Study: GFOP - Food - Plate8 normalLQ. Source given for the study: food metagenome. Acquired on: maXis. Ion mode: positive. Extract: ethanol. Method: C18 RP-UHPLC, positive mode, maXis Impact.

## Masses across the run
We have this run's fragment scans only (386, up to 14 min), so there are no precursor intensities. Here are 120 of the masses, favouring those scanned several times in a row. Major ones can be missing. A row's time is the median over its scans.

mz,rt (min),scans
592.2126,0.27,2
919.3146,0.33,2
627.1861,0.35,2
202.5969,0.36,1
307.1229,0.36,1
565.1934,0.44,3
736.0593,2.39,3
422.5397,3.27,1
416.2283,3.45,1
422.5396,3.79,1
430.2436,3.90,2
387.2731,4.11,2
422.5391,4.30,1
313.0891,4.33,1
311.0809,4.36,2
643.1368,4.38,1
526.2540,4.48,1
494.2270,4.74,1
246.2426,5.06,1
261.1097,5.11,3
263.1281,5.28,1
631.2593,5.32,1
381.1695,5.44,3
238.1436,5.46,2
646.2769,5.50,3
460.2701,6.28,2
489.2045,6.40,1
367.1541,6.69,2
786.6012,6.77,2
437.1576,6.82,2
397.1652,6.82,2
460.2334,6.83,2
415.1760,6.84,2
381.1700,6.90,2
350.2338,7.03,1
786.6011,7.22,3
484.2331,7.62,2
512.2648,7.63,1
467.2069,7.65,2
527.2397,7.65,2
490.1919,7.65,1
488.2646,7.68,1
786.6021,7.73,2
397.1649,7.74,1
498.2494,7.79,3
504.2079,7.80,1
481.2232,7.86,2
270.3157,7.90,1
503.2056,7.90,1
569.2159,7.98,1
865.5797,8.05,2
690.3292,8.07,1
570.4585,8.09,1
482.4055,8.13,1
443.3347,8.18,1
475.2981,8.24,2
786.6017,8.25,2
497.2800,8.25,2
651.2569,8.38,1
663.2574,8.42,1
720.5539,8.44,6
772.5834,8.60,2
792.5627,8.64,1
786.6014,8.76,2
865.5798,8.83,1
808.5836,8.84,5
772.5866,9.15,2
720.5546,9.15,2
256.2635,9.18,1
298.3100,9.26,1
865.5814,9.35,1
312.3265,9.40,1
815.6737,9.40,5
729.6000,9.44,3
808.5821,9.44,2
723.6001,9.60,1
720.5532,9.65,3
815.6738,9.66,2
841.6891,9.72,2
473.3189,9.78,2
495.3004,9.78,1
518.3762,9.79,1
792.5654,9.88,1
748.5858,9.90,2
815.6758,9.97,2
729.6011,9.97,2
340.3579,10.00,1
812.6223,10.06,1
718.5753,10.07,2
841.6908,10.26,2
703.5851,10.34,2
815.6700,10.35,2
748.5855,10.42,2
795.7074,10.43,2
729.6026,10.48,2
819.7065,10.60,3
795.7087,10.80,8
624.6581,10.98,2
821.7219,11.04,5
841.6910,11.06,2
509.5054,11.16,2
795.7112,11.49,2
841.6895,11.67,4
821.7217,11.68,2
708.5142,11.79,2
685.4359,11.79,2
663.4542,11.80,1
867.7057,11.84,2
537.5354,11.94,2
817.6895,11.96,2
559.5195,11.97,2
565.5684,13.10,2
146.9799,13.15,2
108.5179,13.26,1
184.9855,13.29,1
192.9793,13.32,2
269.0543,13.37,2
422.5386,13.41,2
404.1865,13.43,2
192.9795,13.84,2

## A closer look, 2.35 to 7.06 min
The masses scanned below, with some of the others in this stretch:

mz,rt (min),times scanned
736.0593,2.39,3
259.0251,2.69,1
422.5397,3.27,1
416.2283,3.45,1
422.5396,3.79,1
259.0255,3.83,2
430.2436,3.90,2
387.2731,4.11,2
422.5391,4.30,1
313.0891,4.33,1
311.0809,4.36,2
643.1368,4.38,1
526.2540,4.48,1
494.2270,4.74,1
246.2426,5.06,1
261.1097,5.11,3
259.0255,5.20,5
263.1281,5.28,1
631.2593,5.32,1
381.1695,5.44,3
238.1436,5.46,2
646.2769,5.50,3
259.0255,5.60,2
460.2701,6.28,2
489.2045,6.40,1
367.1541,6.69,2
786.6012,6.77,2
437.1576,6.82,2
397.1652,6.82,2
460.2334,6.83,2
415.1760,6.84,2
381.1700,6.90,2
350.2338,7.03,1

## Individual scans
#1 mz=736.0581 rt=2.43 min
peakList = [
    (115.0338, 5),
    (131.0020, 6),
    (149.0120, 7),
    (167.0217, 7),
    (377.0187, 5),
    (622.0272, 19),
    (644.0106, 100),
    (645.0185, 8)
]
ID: Ranked ion formulas (unconfirmed): C20H28NNaO25P+, score 0.12. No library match.

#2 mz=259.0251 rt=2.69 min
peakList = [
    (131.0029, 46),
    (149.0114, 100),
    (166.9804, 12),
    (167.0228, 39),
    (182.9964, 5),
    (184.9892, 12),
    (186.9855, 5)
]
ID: Likely metal adduct ion. Confidence 0.82.

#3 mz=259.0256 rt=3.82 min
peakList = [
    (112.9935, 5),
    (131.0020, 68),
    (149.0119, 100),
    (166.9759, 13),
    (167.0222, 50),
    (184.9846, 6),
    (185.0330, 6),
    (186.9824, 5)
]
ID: Likely metal adduct ion. Confidence 0.82.

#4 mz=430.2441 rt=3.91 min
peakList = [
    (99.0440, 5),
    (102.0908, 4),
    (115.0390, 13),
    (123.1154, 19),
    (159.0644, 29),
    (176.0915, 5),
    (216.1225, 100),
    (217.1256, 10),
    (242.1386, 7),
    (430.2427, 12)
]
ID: [M+H]+ of C21H35NO8, probably COC(=O)CCC(=O)OCCN1C(C)(C)CC(OC(=O)CCC(=O)OC)CC1(C)C. Confidence 0.78. Class: Carboxylic acids and derivatives.
Peaks: 99.0440 C5H7O2+; 102.0908 C5H12NO+; 115.0390 C5H7O3+; 159.0644 C7H11O4+; 176.0915 C7H14NO4+; 216.1225 C10H18NO4+; 242.1386 C12H20NO4+; 430.2427 C21H36NO8+ precursor
Chance of each structure for C21H35NO8 [M+H]+: COC(=O)CCC(=O)OCCN1C(C)(C)CC(OC(=O)CCC(=O)OC)CC1(C)C, p=0.78; something else, p=0.22

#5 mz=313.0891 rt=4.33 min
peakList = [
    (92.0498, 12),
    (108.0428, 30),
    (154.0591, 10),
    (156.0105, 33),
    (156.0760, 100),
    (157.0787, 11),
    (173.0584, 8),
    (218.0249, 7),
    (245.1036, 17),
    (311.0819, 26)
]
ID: Small ions: 156.0760 C6H10N3O2+, 92.0498 C6H6N+. No formula scored well. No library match.

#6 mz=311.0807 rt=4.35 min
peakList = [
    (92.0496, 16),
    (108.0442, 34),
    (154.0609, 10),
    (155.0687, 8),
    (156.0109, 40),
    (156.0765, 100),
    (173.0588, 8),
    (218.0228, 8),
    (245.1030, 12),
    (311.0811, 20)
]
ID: [M+H]+ of C12H14N4O4S, probably Sulfadimethoxine, COc1cc(NS(=O)(=O)c2ccc(N)cc2)nc(OC)n1. Confidence 0.79. Class: Benzene and substituted derivatives.
Peaks: 92.0496 C6H6N+; 108.0442 C6H6NO+; 154.0609 C6H8N3O2+; 156.0109 C6H6NO2S+; 156.0765 C6H10N3O2+; 218.0228 C6H8N3O4S+; 245.1030 C12H13N4O2+; 311.0811 C12H15N4O4S+ precursor
Chance of each structure for C12H14N4O4S [M+H]+: Sulfadimethoxine, COc1cc(NS(=O)(=O)c2ccc(N)cc2)nc(OC)n1, p=0.79; sulphamoprine, COc1cc(OC)nc(NS(=O)(=O)c2ccc(N)cc2)n1, p=0.09; Sulfadoxine, COc1ncnc(NS(=O)(=O)c2ccc(N)cc2)c1OC, p=0.05; something else, p=0.07

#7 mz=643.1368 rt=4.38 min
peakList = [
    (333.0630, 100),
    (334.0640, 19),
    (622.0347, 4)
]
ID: Comes out with scan 6, and together they fit one molecule, C12H14N4O4S, as [M+H]+ there and [2M+Na]+ here. So this ion is probably C24H28N8NaO8S2+.

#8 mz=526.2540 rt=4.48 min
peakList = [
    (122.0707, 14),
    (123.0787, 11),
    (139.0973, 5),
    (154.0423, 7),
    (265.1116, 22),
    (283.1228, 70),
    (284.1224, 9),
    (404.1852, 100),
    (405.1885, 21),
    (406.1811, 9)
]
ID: Small ions: 139.0973 C6H11N4+, 122.0707 C6H8N3+. No formula scored well. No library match.

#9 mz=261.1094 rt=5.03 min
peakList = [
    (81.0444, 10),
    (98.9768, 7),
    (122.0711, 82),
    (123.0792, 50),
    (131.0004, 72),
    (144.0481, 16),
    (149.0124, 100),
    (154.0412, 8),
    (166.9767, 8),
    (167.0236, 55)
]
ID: Tentative composition C13H18NaO4+. Another ion of the same compound would help confirm this. Much of the strong signal is not assigned to this ion.

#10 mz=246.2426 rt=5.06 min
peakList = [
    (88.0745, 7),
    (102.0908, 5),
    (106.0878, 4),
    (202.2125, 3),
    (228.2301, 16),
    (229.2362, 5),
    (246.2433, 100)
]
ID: Composition C14H32NO2+; not identified further. A better scan would help confirm this.

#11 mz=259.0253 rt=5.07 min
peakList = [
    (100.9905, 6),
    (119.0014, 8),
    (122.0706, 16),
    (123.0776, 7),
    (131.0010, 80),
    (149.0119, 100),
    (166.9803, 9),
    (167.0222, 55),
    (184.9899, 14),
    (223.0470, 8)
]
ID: Likely metal adduct ion. Confidence 0.82.

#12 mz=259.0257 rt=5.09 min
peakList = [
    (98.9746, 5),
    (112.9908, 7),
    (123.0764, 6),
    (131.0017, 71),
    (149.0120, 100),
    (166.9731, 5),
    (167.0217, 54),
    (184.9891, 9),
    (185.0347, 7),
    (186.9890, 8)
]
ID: Likely metal adduct ion. Confidence 0.82.

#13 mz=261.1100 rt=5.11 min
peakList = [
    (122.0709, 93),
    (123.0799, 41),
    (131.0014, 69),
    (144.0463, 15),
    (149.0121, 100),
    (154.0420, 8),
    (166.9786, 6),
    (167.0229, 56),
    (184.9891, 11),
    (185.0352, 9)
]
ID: Composition C13H18NaO4+; not identified further. Another ion of the same compound would help confirm this. Much of the strong signal is not assigned to this ion.

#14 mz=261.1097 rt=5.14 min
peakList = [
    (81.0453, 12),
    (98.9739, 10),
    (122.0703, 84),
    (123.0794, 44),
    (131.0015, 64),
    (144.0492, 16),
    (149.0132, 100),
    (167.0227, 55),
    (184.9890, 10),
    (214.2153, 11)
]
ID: Composition C13H18NaO4+; not identified further. Another ion of the same compound would help confirm this. Much of the strong signal is not assigned to this ion.

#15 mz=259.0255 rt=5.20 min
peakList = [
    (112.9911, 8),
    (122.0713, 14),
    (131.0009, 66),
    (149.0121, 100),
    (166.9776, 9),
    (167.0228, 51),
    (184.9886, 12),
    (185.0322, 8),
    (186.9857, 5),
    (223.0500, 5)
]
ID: Likely metal adduct ion. Confidence 0.82.

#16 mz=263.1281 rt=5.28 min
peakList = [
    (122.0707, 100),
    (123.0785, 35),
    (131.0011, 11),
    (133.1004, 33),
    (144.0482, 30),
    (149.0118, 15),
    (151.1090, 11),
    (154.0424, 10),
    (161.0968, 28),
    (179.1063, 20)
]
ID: Small ions: 133.1004 C10H13+. No formula scored well. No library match.

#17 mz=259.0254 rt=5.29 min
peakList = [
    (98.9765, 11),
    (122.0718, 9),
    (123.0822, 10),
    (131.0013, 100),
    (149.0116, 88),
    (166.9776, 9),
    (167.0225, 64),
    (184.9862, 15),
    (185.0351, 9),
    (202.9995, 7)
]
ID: Likely metal adduct ion. Confidence 0.82.

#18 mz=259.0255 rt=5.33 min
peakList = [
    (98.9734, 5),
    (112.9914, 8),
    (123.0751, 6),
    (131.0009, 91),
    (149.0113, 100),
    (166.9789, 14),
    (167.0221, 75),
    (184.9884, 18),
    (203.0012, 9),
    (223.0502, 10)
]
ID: Likely metal adduct ion. Confidence 0.82.

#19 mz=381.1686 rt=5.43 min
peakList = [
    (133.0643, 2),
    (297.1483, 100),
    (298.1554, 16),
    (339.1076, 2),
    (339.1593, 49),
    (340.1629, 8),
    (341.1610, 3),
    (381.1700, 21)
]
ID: Tentative composition C23H25O5+. Confidence 0.51.
Peaks: 297.1483 C19H21O3+; 298.1554 C19H22O3+•; 339.1593 C21H23O4+; 381.1700 C23H25O5+ precursor
Chance of each structure for C23H24O5 [M+H]+: CCC1=C(c2ccc(OC(C)=O)cc2)C(C)(C)Oc2cc(OC(C)=O)ccc21, p=0.14; CC(=O)Oc1c(OC(C)=O)c2c(C)coc2c2ccc3c(c12)CCCC3(C)C, p=0.11; [4-(7-acetyloxy-2-butyl-2H-chromen-3-yl)phenyl] acetate, CCCCC1Oc2cc(OC(C)=O)ccc2C=C1c1ccc(OC(C)=O)cc1, p=0.05; something else, p=0.70

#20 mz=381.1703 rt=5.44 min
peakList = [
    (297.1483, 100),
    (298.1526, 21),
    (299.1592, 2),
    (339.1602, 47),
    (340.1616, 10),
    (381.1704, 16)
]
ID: Tentative composition C23H25O5+. Confidence 0.51.
Peaks: 297.1483 C19H21O3+; 339.1602 C21H23O4+; 381.1704 C23H25O5+ precursor
Chance of each structure for C23H24O5 [M+H]+: CCC1=C(c2ccc(OC(C)=O)cc2)C(C)(C)Oc2cc(OC(C)=O)ccc21, p=0.14; CC(=O)Oc1c(OC(C)=O)c2c(C)coc2c2ccc3c(c12)CCCC3(C)C, p=0.11; [4-(7-acetyloxy-2-butyl-2H-chromen-3-yl)phenyl] acetate, CCCCC1Oc2cc(OC(C)=O)ccc2C=C1c1ccc(OC(C)=O)cc1, p=0.05; something else, p=0.70

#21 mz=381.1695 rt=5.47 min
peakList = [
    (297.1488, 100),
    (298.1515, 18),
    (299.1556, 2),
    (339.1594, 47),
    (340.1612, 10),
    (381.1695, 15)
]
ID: Tentative composition C23H25O5+. Confidence 0.51.
Peaks: 297.1488 C19H21O3+; 339.1594 C21H23O4+; 381.1695 C23H25O5+ precursor
Chance of each structure for C23H24O5 [M+H]+: CCC1=C(c2ccc(OC(C)=O)cc2)C(C)(C)Oc2cc(OC(C)=O)ccc21, p=0.14; CC(=O)Oc1c(OC(C)=O)c2c(C)coc2c2ccc3c(c12)CCCC3(C)C, p=0.11; [4-(7-acetyloxy-2-butyl-2H-chromen-3-yl)phenyl] acetate, CCCCC1Oc2cc(OC(C)=O)ccc2C=C1c1ccc(OC(C)=O)cc1, p=0.05; something else, p=0.70

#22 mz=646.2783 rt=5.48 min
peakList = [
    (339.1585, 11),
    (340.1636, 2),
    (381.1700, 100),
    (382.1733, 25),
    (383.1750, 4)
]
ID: Ranked ion formulas (unconfirmed): C33H45NO10P+, score 0.08. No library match.

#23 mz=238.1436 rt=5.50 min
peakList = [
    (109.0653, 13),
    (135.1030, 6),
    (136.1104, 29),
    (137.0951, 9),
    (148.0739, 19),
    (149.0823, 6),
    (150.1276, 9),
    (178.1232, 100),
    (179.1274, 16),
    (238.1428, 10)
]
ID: C13H20NO3+; most likely C13H19NO3 as [M+H]+. No structure assigned. A better scan would help confirm this. Confidence 0.82.
Peaks: 109.0653 C7H9O+; 137.0951 C9H13O+; 150.1276 C10H16N+; 178.1232 C11H16NO+; 238.1428 C13H20NO3+ precursor

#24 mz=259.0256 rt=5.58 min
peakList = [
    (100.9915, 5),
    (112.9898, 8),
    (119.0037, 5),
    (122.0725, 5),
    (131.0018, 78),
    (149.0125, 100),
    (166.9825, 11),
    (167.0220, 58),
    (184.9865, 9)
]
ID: Likely metal adduct ion. Confidence 0.82.

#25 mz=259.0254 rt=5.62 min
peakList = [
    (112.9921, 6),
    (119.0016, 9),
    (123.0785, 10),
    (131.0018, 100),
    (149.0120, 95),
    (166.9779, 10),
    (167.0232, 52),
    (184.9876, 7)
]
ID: Likely metal adduct ion. Confidence 0.82.

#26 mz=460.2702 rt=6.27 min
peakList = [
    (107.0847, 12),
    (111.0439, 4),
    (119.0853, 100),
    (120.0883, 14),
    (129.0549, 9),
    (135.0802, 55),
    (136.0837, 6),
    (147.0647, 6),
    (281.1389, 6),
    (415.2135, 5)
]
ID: Small ions: 129.0549 C6H9O3+, 119.0853 C9H11+, 107.0847 C8H11+. No formula scored well. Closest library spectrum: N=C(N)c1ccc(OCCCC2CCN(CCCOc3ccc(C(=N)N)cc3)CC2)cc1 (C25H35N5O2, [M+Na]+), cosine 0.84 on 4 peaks; too weak to name it.

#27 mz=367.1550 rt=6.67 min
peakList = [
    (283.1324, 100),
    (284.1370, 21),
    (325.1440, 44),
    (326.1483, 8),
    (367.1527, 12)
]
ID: Tentative composition C22H23O5+. Confidence 0.83.
Peaks: 283.1324 C18H19O3+; 325.1440 C20H21O4+; 367.1527 C22H23O5+ precursor

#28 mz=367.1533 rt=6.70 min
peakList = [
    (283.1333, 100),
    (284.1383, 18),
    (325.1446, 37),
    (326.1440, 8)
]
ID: Tentative composition C22H23O5+. Confidence 0.83.
Peaks: 283.1333 C18H19O3+; 325.1446 C20H21O4+

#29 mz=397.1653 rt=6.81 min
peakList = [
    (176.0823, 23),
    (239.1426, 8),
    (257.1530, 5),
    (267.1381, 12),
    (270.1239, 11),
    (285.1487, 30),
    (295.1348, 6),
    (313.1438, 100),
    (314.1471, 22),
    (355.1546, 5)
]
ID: No formula scored well. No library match.

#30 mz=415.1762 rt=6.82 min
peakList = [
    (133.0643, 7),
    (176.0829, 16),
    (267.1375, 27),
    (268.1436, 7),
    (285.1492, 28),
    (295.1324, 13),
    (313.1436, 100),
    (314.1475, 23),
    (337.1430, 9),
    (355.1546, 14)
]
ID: Tentative composition C23H27O7+. Confidence 0.70.
Peaks: 133.0643 C9H9O+; 176.0829 C11H12O2+•; 267.1375 C18H19O2+; 285.1492 C18H21O3+; 295.1324 C19H19O3+; 313.1436 C19H21O4+; 337.1430 C21H21O4+; 355.1546 C21H23O5+

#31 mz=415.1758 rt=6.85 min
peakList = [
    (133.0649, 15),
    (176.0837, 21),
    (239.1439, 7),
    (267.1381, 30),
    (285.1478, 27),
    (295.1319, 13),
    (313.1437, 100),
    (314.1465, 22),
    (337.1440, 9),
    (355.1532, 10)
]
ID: Tentative composition C23H27O7+. Confidence 0.70.
Peaks: 133.0649 C9H9O+; 176.0837 C11H12O2+•; 239.1439 C17H19O+; 267.1381 C18H19O2+; 285.1478 C18H21O3+; 295.1319 C19H19O3+; 313.1437 C19H21O4+; 337.1440 C21H21O4+; 355.1532 C21H23O5+

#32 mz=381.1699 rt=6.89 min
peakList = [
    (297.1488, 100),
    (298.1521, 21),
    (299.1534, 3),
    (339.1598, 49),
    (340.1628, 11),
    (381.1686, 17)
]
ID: Tentative composition C23H25O5+. Confidence 0.51.
Peaks: 297.1488 C19H21O3+; 339.1598 C21H23O4+; 381.1686 C23H25O5+ precursor
Chance of each structure for C23H24O5 [M+H]+: CCC1=C(c2ccc(OC(C)=O)cc2)C(C)(C)Oc2cc(OC(C)=O)ccc21, p=0.14; CC(=O)Oc1c(OC(C)=O)c2c(C)coc2c2ccc3c(c12)CCCC3(C)C, p=0.11; [4-(7-acetyloxy-2-butyl-2H-chromen-3-yl)phenyl] acetate, CCCCC1Oc2cc(OC(C)=O)ccc2C=C1c1ccc(OC(C)=O)cc1, p=0.05; something else, p=0.70

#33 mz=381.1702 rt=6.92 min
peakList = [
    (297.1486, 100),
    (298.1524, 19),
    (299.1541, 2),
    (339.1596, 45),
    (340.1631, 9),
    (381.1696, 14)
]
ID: Tentative composition C23H25O5+. Confidence 0.51.
Peaks: 297.1486 C19H21O3+; 339.1596 C21H23O4+; 381.1696 C23H25O5+ precursor
Chance of each structure for C23H24O5 [M+H]+: CCC1=C(c2ccc(OC(C)=O)cc2)C(C)(C)Oc2cc(OC(C)=O)ccc21, p=0.14; CC(=O)Oc1c(OC(C)=O)c2c(C)coc2c2ccc3c(c12)CCCC3(C)C, p=0.11; [4-(7-acetyloxy-2-butyl-2H-chromen-3-yl)phenyl] acetate, CCCCC1Oc2cc(OC(C)=O)ccc2C=C1c1ccc(OC(C)=O)cc1, p=0.05; something else, p=0.70

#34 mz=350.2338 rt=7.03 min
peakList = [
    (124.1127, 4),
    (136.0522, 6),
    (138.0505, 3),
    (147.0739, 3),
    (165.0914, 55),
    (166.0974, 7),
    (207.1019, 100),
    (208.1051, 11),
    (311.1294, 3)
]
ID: Ranked ion formulas (unconfirmed): C20H32NO4+, score 0.53. If C20H32NO4+: fragment formulas: 207.1019 C12H15O3+, 165.0914 C10H13O2+. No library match.

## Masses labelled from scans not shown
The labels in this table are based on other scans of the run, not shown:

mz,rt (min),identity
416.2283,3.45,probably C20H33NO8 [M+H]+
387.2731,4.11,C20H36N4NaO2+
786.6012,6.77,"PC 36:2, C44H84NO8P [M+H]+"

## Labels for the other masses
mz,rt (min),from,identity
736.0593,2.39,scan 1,unlabelled
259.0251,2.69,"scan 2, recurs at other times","probably a metal adduct ion (perhaps background, or a peak's tail)"
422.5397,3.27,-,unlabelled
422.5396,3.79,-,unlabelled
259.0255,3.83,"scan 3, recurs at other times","probably a metal adduct ion (perhaps background, or a peak's tail)"
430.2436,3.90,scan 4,"likely COC(=O)CCC(=O)OCCN1C(C)(C)CC(OC(=O)CCC(=O)OC)CC1(C)C, C21H35NO8 [M+H]+, usually a lab contaminant"
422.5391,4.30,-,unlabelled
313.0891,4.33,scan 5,unlabelled
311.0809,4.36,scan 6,"likely Sulfadimethoxine, C12H14N4O4S [M+H]+, often an added standard"
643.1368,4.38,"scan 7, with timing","probably [2M+Na]+ of the molecule that gives 311.0809 (likely Sulfadimethoxine), often an added standard"
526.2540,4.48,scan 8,unlabelled
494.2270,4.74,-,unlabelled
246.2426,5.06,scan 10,probably C14H32NO2+
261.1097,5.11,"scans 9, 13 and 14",tentatively C13H18NaO4+ (the spectrum may be mixed)
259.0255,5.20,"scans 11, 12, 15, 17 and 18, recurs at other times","probably a metal adduct ion (perhaps background, or a peak's tail)"
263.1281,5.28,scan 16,unlabelled
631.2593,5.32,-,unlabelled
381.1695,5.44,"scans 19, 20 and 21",tentatively C23H25O5+
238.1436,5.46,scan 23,probably C13H19NO3 [M+H]+
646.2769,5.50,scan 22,unlabelled
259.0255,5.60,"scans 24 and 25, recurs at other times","probably a metal adduct ion (perhaps background, or a peak's tail)"
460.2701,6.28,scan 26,unlabelled
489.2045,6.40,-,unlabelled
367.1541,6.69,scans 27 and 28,tentatively C22H23O5+
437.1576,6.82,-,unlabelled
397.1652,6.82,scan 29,unlabelled
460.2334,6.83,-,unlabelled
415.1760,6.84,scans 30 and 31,tentatively C23H27O7+
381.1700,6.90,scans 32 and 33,tentatively C23H25O5+
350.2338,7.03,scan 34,unlabelled

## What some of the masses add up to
- At 4.36 min, 2 masses probably come from one molecule, likely Sulfadimethoxine (C12H14N4O4S), often an added standard: 311.0809 [M+H]+ and 643.1368 [2M+Na]+.